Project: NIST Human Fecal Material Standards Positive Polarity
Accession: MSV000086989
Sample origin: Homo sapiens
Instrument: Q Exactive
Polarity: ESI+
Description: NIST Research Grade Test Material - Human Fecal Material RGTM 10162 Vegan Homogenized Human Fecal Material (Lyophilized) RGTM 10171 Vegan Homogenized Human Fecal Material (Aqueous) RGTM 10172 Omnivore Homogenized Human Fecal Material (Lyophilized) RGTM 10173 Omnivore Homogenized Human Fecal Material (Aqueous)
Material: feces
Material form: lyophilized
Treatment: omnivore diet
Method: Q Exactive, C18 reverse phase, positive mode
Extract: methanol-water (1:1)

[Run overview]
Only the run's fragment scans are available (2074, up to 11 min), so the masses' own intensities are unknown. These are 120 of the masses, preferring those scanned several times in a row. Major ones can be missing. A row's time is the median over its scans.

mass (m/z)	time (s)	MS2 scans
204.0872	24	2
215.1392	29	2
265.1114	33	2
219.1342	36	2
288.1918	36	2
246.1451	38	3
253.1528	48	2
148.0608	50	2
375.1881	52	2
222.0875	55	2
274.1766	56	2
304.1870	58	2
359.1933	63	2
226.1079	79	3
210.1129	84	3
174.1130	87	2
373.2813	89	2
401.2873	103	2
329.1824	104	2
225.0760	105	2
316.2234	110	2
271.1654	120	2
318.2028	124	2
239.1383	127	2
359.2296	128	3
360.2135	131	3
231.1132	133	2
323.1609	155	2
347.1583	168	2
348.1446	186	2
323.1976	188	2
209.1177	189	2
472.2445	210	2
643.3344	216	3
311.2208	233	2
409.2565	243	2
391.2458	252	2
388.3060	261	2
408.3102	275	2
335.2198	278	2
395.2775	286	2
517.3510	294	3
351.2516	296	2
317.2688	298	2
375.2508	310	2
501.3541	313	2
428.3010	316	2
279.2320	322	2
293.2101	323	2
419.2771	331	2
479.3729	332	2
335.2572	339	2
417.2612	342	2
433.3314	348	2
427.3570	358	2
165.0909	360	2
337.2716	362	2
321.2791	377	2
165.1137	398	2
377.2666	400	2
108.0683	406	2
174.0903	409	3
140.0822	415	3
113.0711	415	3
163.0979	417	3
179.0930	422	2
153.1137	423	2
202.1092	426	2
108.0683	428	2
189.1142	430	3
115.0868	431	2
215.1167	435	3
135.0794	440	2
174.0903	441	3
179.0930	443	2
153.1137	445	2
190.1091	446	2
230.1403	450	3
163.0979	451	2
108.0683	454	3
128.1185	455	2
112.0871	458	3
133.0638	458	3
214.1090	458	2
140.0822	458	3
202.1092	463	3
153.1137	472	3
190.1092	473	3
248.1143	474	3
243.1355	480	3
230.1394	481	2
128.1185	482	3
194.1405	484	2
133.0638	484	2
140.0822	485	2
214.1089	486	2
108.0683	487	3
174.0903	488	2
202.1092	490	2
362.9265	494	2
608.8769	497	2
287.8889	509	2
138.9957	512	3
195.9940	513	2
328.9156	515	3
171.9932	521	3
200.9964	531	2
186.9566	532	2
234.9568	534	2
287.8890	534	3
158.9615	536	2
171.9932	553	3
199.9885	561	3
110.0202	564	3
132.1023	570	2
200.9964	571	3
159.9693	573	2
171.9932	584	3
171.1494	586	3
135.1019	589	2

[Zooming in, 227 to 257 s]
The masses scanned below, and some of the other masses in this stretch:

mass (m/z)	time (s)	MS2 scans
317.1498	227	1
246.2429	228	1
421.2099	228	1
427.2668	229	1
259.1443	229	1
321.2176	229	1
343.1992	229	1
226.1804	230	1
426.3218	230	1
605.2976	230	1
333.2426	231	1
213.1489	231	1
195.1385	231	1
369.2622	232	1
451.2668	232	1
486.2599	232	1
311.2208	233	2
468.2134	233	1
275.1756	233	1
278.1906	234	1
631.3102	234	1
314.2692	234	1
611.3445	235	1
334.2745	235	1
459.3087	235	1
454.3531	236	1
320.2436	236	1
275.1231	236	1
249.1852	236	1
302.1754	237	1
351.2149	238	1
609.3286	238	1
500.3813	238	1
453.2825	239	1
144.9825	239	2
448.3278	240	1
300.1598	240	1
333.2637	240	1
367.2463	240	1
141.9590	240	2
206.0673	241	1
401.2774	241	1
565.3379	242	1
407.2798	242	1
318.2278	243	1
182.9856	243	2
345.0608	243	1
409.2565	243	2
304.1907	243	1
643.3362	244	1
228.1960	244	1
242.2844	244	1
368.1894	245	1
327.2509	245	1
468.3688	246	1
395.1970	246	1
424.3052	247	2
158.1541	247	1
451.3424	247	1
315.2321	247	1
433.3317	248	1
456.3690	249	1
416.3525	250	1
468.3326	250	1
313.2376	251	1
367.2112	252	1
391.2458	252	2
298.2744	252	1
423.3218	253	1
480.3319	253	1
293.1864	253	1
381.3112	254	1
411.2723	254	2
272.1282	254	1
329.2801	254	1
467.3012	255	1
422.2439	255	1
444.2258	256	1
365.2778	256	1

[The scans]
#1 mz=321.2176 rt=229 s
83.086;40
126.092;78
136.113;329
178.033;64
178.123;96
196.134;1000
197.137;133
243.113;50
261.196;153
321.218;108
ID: Tentative composition C18H29N2O3+. Estimated probability 0.81.
Fragment ions:
- 321.218: C18H29N2O3+ (precursor)
- 261.196: C16H25N2O+ loss of C2H4O2
- 196.134: C11H18NO2+
- 178.123: C11H16NO+
- 136.113: C9H14N+
- 126.092: C7H12NO+

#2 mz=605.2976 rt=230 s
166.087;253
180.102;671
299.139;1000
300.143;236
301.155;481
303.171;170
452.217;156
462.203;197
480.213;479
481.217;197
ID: Ion C33H41N4O7+, likely [M+H]+ of C33H40N4O7; structure open. Estimated probability 0.94. Class: Tetrapyrroles and derivatives.
Fragment ions:
- 480.213: C26H30N3O6+
- 462.203: C26H28N3O5+
- 452.217: C25H30N3O5+
- 303.171: C17H23N2O3+
- 301.155: C17H21N2O3+
- 299.139: C17H19N2O3+
- 180.102: C10H14NO2+
- 166.087: C9H12NO2+

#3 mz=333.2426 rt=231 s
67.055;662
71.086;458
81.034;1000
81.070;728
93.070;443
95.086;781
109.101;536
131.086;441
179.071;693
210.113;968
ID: Composition C21H33O3+; not identified further. Estimated probability 0.97.
Fragment ions:
- 179.071: C10H11O3+
- 131.086: C10H11+
- 109.101: C8H13+
- 95.086: C7H11+
- 93.070: C7H9+
- 81.070: C6H9+
- 81.034: C5H5O+
- 71.086: C5H11+
- 67.055: C5H7+

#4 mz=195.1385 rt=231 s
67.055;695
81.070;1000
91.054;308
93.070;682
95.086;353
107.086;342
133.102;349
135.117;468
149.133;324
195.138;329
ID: Composition C12H19O2+; not identified further. Estimated probability 1.00.
Fragment ions:
- 195.138: C12H19O2+ (precursor)
- 149.133: C11H17+ loss of CH2O2
- 135.117: C10H15+ loss of C2H4O2
- 133.102: C10H13+ loss of C2H6O2
- 107.086: C8H11+ loss of C4H8O2
- 95.086: C7H11+
- 93.070: C7H9+
- 91.054: C7H7+
- 81.070: C6H9+
- 67.055: C5H7+

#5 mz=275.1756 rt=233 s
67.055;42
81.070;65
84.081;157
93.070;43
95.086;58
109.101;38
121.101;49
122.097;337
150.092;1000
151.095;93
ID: Composition C16H23N2O2+; not identified further. Estimated probability 0.94.
Fragment ions:
- 150.092: C9H12NO+
- 122.097: C8H12N+
- 121.101: C9H13+
- 95.086: C7H11+
- 93.070: C7H9+
- 84.081: C5H10N+
- 81.070: C6H9+
- 67.055: C5H7+

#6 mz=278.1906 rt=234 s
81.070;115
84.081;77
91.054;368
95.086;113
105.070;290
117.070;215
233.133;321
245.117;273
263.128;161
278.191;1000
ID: Composition C20H24N+; not identified further. Estimated probability 1.00. Class: Dibenzocycloheptenes.
Fragment ions:
- 278.191: C20H24N+ (precursor)
- 233.133: C18H17+ loss of C2H7N
- 117.070: C9H9+
- 105.070: C8H9+
- 95.086: C7H11+
- 91.054: C7H7+
- 84.081: C5H10N+
- 81.070: C6H9+

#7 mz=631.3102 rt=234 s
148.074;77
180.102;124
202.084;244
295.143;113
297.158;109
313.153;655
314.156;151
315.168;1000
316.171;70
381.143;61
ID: Tentative composition C33H44N4NaO7+. Estimated probability 0.63.
Fragment ions:
- 315.168: C16H24N2NaO3+
- 313.153: C16H22N2NaO3+
- 297.158: C16H22N2NaO2+
- 295.143: C16H20N2NaO2+
- 202.084: C10H13NNaO2+
- 180.102: C10H14NO2+
- 148.074: C7H11NNaO+

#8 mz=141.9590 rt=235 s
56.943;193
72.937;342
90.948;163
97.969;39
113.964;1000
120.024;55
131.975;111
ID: Likely inorganic or metal-containing ion. Estimated probability 0.80.

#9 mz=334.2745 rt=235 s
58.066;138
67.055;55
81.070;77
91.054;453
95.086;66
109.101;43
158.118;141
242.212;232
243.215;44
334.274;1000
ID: Ion C21H36NO2+, likely [M]+ of C21H36NO2; structure open. Estimated probability 0.88.
Fragment ions:
- 334.274: C21H36NO2+ (precursor)
- 242.212: C14H28NO2+ loss of C7H8
- 158.118: C8H16NO2+
- 109.101: C8H13+
- 95.086: C7H11+
- 91.054: C7H7+
- 81.070: C6H9+
- 67.055: C5H7+
- 58.066: C3H8N+
Ranked candidates for C21H36NO2 [M]+:
- C[N+](C)(CCCCCCCCCCCC(=O)O)Cc1ccccc1 (in silico): 0.22
- none of these: 0.78

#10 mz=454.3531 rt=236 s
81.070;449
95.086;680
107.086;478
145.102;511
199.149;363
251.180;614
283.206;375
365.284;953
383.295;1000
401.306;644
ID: Ion C26H48NO5+, likely [M+NH4]+ of C26H44O5; structure open. Estimated probability 0.87.
Fragment ions:
- 401.306: C26H41O3+ loss of 2 H2O + NH3
- 383.295: C26H39O2+
- 365.284: C26H37O+
- 199.149: C15H19+
- 145.102: C11H13+
- 107.086: C8H11+
- 95.086: C7H11+
- 81.070: C6H9+

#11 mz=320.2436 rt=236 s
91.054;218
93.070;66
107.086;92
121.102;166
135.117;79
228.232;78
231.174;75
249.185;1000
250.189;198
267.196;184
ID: Composition C16H34NO5+; not identified further. Estimated probability 0.99.
Fragment ions:
- 267.196: C16H27O3+ loss of 2 H2O + NH3
- 249.185: C16H25O2+
- 231.174: C16H23O+
- 228.232: C14H30NO+ loss of C2H4O4
- 135.117: C10H15+
- 121.102: C9H13+
- 107.086: C8H11+
- 93.070: C7H9+
- 91.054: C7H7+

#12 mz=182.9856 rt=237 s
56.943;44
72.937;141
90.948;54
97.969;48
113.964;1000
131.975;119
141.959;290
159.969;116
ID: Likely inorganic or metal-containing ion. Estimated probability 0.80.

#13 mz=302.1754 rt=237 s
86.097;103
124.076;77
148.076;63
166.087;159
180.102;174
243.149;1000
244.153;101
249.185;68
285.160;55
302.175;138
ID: Tentative composition C18H24NO3+. This scan alone may not settle the call. Some main peaks are unassigned, so the spectrum may be mixed.

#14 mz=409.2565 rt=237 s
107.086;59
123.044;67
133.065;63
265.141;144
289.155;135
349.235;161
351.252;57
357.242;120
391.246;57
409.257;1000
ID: Tentative composition C21H38NaO6+. Estimated probability 0.69.
Fragment ions:
- 409.257: C21H38NaO6+ (precursor)
- 391.246: C21H36NaO5+ loss of H2O
- 351.252: C19H36NaO4+ loss of C2H2O2
- 349.235: C19H34NaO4+ loss of C2H4O2
- 265.141: C13H22NaO4+
- 133.065: C9H9O+
- 123.044: C7H7O2+
- 107.086: C8H11+

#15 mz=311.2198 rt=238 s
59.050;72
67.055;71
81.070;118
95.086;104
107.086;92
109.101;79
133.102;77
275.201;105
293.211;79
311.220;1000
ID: Fragments with one fitting formula: 109.101 C8H13+, 107.086 C8H11+, 95.086 C7H11+, 81.070 C6H9+, 67.055 C5H7+, 59.050 C3H7O+. No formula scored well. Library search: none.

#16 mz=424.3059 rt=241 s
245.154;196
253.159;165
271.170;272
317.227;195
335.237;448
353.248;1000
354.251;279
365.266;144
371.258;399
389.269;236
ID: [M+NH4]+ of C24H38O5; best candidate, uncertain: 7-Ketodeoxycholic acid, CC(CCC(=O)O)C1CCC2C3C(=O)CC4CC(O)CCC4(C)C3CC(O)C12C. Estimated probability 0.66.
Fragment ions:
- 389.269: C24H37O4+ loss of H2O + NH3
- 371.258: C24H35O3+ loss of 2 H2O + NH3
- 353.248: C24H33O2+
- 335.237: C24H31O+
Ranked candidates for C24H38O5 [M+NH4]+:
- 7-Ketodeoxycholic acid, CC(CCC(=O)O)C1CCC2C3C(=O)CC4CC(O)CCC4(C)C3CC(O)C12C: 0.66
- none of these: 0.34

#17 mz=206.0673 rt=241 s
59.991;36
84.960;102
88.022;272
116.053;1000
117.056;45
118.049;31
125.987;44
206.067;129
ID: Ion C8H16NOS2+, likely [M+H]+ of C8H15NOS2; structure open. Estimated probability 0.97.
Fragment ions:
- 206.067: C8H16NOS2+ (precursor)
- 116.053: C5H10NS+ loss of C3H6OS
- 88.022: C3H6NS+
Ranked candidates for C8H15NOS2 [M+H]+:
- oxiran-2-ylmethyl N,N-diethylcarbamodithioate, CCN(CC)C(=S)SCC1CO1: 0.17
- 2-oxopropyl N,N-diethylcarbamodithioate, CCN(CC)C(=S)SCC(C)=O: 0.09
- none of these: 0.74

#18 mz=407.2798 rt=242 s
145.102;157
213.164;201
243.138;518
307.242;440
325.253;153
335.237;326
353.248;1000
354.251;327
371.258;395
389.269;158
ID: Comes out with scan 16, and the two masses fit one molecule, C24H38O5, as [M+NH4]+ there and [M+H]+ here. Going by this scan only: C24H38O5, seen as [M+H]+. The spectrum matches 3-alpha-7-beta-12-keto, CC(CCC(=O)O)C1CCC2C3C(O)CC4CC(O)CCC4(C)C3CC(=O)C12C (MSI level 2).
Fragment ions:
- 389.269: C24H37O4+ loss of H2O
- 371.258: C24H35O3+ loss of 2 H2O
- 353.248: C24H33O2+ loss of 3 H2O
- 335.237: C24H31O+
- 325.253: C23H33O+
- 307.242: C23H31+
- 213.164: C16H21+
- 145.102: C11H13+

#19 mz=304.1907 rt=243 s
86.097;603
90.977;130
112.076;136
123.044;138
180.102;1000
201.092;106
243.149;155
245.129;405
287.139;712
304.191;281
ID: Composition C18H26NO3+; not identified further. Estimated probability 0.99.
Fragment ions:
- 304.191: C18H26NO3+ (precursor)
- 201.092: C13H13O2+
- 180.102: C10H14NO2+
- 123.044: C7H7O2+
- 112.076: C6H10NO+
- 86.097: C5H12N+

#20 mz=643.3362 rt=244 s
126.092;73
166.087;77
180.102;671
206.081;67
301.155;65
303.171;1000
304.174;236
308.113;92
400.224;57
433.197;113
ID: Fragments with one fitting formula: 166.087 C9H12NO2+, 126.092 C7H12NO+. No formula scored well. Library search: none.

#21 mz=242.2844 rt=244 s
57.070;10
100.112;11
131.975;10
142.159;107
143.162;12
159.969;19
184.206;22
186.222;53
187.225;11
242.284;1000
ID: C16H36N, seen as [M]+; assigned to Tetrabutylammonium, CCCC[N+](CCCC)(CCCC)CCCC. Estimated probability 0.93.
Fragment ions:
- 242.284: C16H36N+ (precursor)
- 186.222: C12H28N+ loss of C4H8
- 184.206: C12H26N+ loss of C4H10
- 142.159: C9H20N+
- 100.112: C6H14N+
- 57.070: C4H9+ (*CCCC)
Ranked candidates for C16H36N [M]+:
- Tetrabutylammonium, CCCC[N+](CCCC)(CCCC)CCCC: 0.93
- none of these: 0.07

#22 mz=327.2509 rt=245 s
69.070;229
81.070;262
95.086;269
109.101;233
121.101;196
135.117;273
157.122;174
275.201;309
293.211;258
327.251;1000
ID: Fragments with one fitting formula: 121.101 C9H13+, 109.101 C8H13+, 95.086 C7H11+, 81.070 C6H9+, 69.070 C5H9+. No formula scored well. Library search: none.

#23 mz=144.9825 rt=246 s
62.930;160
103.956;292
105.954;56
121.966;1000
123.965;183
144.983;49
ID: Likely inorganic or metal-containing ion. Estimated probability 0.80.

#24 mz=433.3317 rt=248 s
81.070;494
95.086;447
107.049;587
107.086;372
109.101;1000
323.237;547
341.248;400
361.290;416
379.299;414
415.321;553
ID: Composition C27H45O4+; not identified further. Estimated probability 0.99.
Fragment ions:
- 415.321: C27H43O3+ loss of H2O
- 379.299: C27H39O+ loss of 3 H2O
- 361.290: C27H37+
- 109.101: C8H13+
- 107.086: C8H11+
- 107.049: C7H7O+
- 95.086: C7H11+
- 81.070: C6H9+

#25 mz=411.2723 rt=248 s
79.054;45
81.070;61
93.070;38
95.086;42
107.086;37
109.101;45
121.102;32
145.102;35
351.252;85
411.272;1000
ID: Tentative composition C21H40NaO6+. This ion alone may not settle the call. Estimated probability 0.58.
Fragment ions:
- 411.272: C21H40NaO6+ (precursor)
- 351.252: C19H36NaO4+ loss of C2H4O2
- 145.102: C11H13+
- 121.102: C9H13+
- 109.101: C8H13+
- 107.086: C8H11+
- 95.086: C7H11+
- 93.070: C7H9+
- 81.070: C6H9+
- 79.054: C6H7+

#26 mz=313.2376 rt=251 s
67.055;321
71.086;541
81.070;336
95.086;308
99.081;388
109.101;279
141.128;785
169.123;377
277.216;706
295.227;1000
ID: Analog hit: FA 18:2;O | [M+H]+ | delta +15.9949 | +O. 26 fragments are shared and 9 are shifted. Ion C18H33O4+, neutral C18H32O4. The scaffold is a hypothesis.
Fragment ions:
- 295.227: C18H31O3+ loss of H2O
- 277.216: C18H29O2+ loss of 2 H2O
- 169.123: C10H17O2+
- 109.101: C8H13+
- 99.081: C6H11O+
- 95.086: C7H11+
- 81.070: C6H9+
- 71.086: C5H11+
- 67.055: C5H7+

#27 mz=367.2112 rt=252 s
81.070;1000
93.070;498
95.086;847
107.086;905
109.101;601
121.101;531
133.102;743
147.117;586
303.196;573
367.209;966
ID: Ion C20H31O6+, likely [M+H]+ of C20H30O6; structure open. Estimated probability 0.91.
Fragment ions:
- 367.209: C20H31O6+ (precursor)
- 303.196: C19H27O3+ loss of CH2O2 + H2O
- 147.117: C11H15+
- 133.102: C10H13+
- 121.101: C9H13+
- 109.101: C8H13+
- 107.086: C8H11+
- 95.086: C7H11+
- 93.070: C7H9+
- 81.070: C6H9+
Ranked candidates for C20H30O6 [M+H]+:
- CC(C)(OO)C1=CC23CCC4C(C)(C(=O)O)CCCC4(C)C2CC1OO3: 0.07
- CC1CCC2(C)C(CC(O)C(O)C23CO3)C1(C)CCC1=CC(O)OC1=O: 0.06
- none of these: 0.87

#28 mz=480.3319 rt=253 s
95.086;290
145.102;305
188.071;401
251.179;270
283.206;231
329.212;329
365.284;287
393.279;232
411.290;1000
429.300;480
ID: Tentative composition C27H46NO6+. Estimated probability 0.53.
Fragment ions:
- 365.284: C26H37O+
- 251.179: C19H23+
- 188.071: C11H10NO2+
- 145.102: C11H13+
- 95.086: C7H11+

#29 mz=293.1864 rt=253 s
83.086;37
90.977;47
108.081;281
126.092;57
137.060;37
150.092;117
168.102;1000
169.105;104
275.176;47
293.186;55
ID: Composition C16H25N2O3+; not identified further. Estimated probability 0.98.
Fragment ions:
- 293.186: C16H25N2O3+ (precursor)
- 275.176: C16H23N2O2+ loss of H2O
- 168.102: C9H14NO2+
- 150.092: C9H12NO+
- 126.092: C7H12NO+
- 108.081: C7H10N+

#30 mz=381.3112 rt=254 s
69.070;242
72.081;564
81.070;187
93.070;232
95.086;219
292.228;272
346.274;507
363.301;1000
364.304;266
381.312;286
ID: Tentative composition C22H41N2O3+. Estimated probability 0.56.
Fragment ions:
- 381.312: C22H41N2O3+ (precursor)
- 363.301: C22H39N2O2+ loss of H2O
- 346.274: C22H36NO2+ loss of H2O + NH3
- 292.228: C18H30NO2+ loss of C4H11NO
- 95.086: C7H11+
- 93.070: C7H9+
- 81.070: C6H9+
- 72.081: C4H10N+
- 69.070: C5H9+

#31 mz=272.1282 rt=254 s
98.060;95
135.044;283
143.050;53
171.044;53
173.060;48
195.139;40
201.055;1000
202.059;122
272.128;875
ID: C16H17NO3, [M+H]+: Piperyline or an isomer (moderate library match). c1cc(C=CC=CC(=O)N2CCCC2)cc2c1OCO2.
Fragment ions:
- 272.128: C16H18NO3+ (precursor)
- 201.055: C12H9O3+ loss of C4H9N
- 173.060: C11H9O2+ loss of C5H9NO
- 171.044: C11H7O2+
- 143.050: C10H7O+
- 135.044: C8H7O2+
- 98.060: C5H8NO+

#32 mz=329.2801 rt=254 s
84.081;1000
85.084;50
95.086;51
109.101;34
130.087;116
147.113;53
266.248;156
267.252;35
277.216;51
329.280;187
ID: C18H36N2O3, [M+H]+: Lauroyl Lysine or an isomer (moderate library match). CCCCCCCCCCCC(=O)NCCCCC(N)C(=O)O Alternative with the same formula: Lys-C12:0.
Fragment ions:
- 329.280: C18H37N2O3+ (precursor)
- 266.248: C17H32NO+ loss of CH5NO2
- 147.113: C6H15N2O2+
- 130.087: C6H12NO2+
- 84.081: C5H10N+

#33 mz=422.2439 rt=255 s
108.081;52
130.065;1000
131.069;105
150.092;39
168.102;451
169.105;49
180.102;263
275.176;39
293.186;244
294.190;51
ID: Composition C25H32N3O3+; not identified further. Estimated probability 0.94.
Fragment ions:
- 293.186: C16H25N2O3+
- 180.102: C10H14NO2+
- 168.102: C9H14NO2+
- 130.065: C9H8N+
- 108.081: C7H10N+

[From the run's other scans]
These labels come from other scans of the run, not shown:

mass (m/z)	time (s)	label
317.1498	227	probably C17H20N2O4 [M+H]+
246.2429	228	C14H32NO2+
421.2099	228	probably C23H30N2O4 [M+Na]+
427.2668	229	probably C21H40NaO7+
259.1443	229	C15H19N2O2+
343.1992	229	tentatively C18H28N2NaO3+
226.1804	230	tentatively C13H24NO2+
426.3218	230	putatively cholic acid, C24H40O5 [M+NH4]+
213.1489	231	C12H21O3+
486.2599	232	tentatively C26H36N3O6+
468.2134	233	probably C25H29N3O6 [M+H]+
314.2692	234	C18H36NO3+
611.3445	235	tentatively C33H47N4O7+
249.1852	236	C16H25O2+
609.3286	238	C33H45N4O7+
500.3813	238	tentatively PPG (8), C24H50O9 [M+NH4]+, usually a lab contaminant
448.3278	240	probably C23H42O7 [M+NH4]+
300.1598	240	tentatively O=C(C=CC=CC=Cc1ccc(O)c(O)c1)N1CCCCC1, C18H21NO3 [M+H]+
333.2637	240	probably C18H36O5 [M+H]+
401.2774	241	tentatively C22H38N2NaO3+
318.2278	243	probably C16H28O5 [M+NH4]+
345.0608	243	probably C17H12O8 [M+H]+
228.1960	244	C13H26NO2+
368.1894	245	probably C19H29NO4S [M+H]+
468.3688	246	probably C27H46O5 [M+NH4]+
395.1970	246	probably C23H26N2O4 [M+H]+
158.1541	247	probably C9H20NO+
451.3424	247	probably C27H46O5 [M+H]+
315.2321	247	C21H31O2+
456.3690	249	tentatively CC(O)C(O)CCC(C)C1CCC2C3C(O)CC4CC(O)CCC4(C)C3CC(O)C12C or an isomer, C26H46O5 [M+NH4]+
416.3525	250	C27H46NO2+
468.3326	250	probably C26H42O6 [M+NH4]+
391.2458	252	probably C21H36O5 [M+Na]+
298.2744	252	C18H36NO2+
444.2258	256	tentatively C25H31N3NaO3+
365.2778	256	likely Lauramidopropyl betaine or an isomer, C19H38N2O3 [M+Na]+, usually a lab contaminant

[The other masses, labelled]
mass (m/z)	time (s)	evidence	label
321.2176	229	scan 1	tentatively C18H29N2O3+
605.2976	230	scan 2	probably C33H40N4O7 [M+H]+
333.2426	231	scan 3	C21H33O3+
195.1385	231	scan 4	C12H19O2+
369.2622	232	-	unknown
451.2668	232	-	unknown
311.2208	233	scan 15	unknown
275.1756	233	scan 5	C16H23N2O2+
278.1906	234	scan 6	C20H24N+
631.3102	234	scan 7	tentatively C33H44N4NaO7+
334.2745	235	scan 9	probably C21H36NO2 [M]+
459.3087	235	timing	probably [M+Na]+ of the molecule that gives 454.3531 (C26H44O5)
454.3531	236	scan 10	probably C26H44O5 [M+NH4]+
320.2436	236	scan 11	C16H34NO5+
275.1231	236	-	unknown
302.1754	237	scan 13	tentatively C18H24NO3+ (the spectrum may be mixed)
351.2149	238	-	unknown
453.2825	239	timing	probably [M+Na]+ of the molecule that gives 448.3278 (C23H42O7)
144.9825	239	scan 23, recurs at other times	probably an inorganic or metal-containing ion (perhaps background, or a peak's tail)
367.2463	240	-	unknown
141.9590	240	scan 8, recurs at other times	probably an inorganic or metal-containing ion (perhaps background, or a peak's tail)
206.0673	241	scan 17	probably C8H15NOS2 [M+H]+
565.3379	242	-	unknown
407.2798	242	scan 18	putatively 3-alpha-7-beta-12-keto, C24H38O5 [M+H]+
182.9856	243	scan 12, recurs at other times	probably an inorganic or metal-containing ion (perhaps background, or a peak's tail)
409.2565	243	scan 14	tentatively C21H38NaO6+
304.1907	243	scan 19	C18H26NO3+
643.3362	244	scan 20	unknown
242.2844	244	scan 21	Tetrabutylammonium, C16H36N [M]+, usually a lab contaminant
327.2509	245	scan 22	unknown
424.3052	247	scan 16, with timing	tentatively 7-Ketodeoxycholic acid, C24H38O5 [M+NH4]+, though it may just be [M+NH4]+ of the molecule that gives 407.2798 (putatively 3-alpha-7-beta-12-keto)
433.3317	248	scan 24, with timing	probably [M+H-H2O]+ of the molecule that gives 468.3688 (C27H46O5)
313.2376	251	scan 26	probably C18H32O4 [M+H]+
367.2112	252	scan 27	probably C20H30O6 [M+H]+
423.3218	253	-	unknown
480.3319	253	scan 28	tentatively C27H46NO6+
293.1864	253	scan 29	C16H25N2O3+
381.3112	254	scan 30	tentatively C22H41N2O3+
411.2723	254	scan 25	tentatively C21H40NaO6+
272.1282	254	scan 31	tentatively Piperyline or an isomer, C16H17NO3 [M+H]+
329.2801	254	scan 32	tentatively Lauroyl Lysine or an isomer, C18H36N2O3 [M+H]+
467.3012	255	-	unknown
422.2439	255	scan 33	C25H32N3O3+

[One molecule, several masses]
- At 236 s, 2 masses probably come from one molecule, C26H44O5: 454.3531 [M+NH4]+ and 459.3087 [M+Na]+.
- At 240 s, 2 masses probably come from one molecule, C23H42O7: 448.3278 [M+NH4]+ and 453.2825 [M+Na]+.
- At 246 s, 2 masses probably come from one molecule, C27H46O5: 468.3688 [M+NH4]+ and 433.3317 [M+H-H2O]+.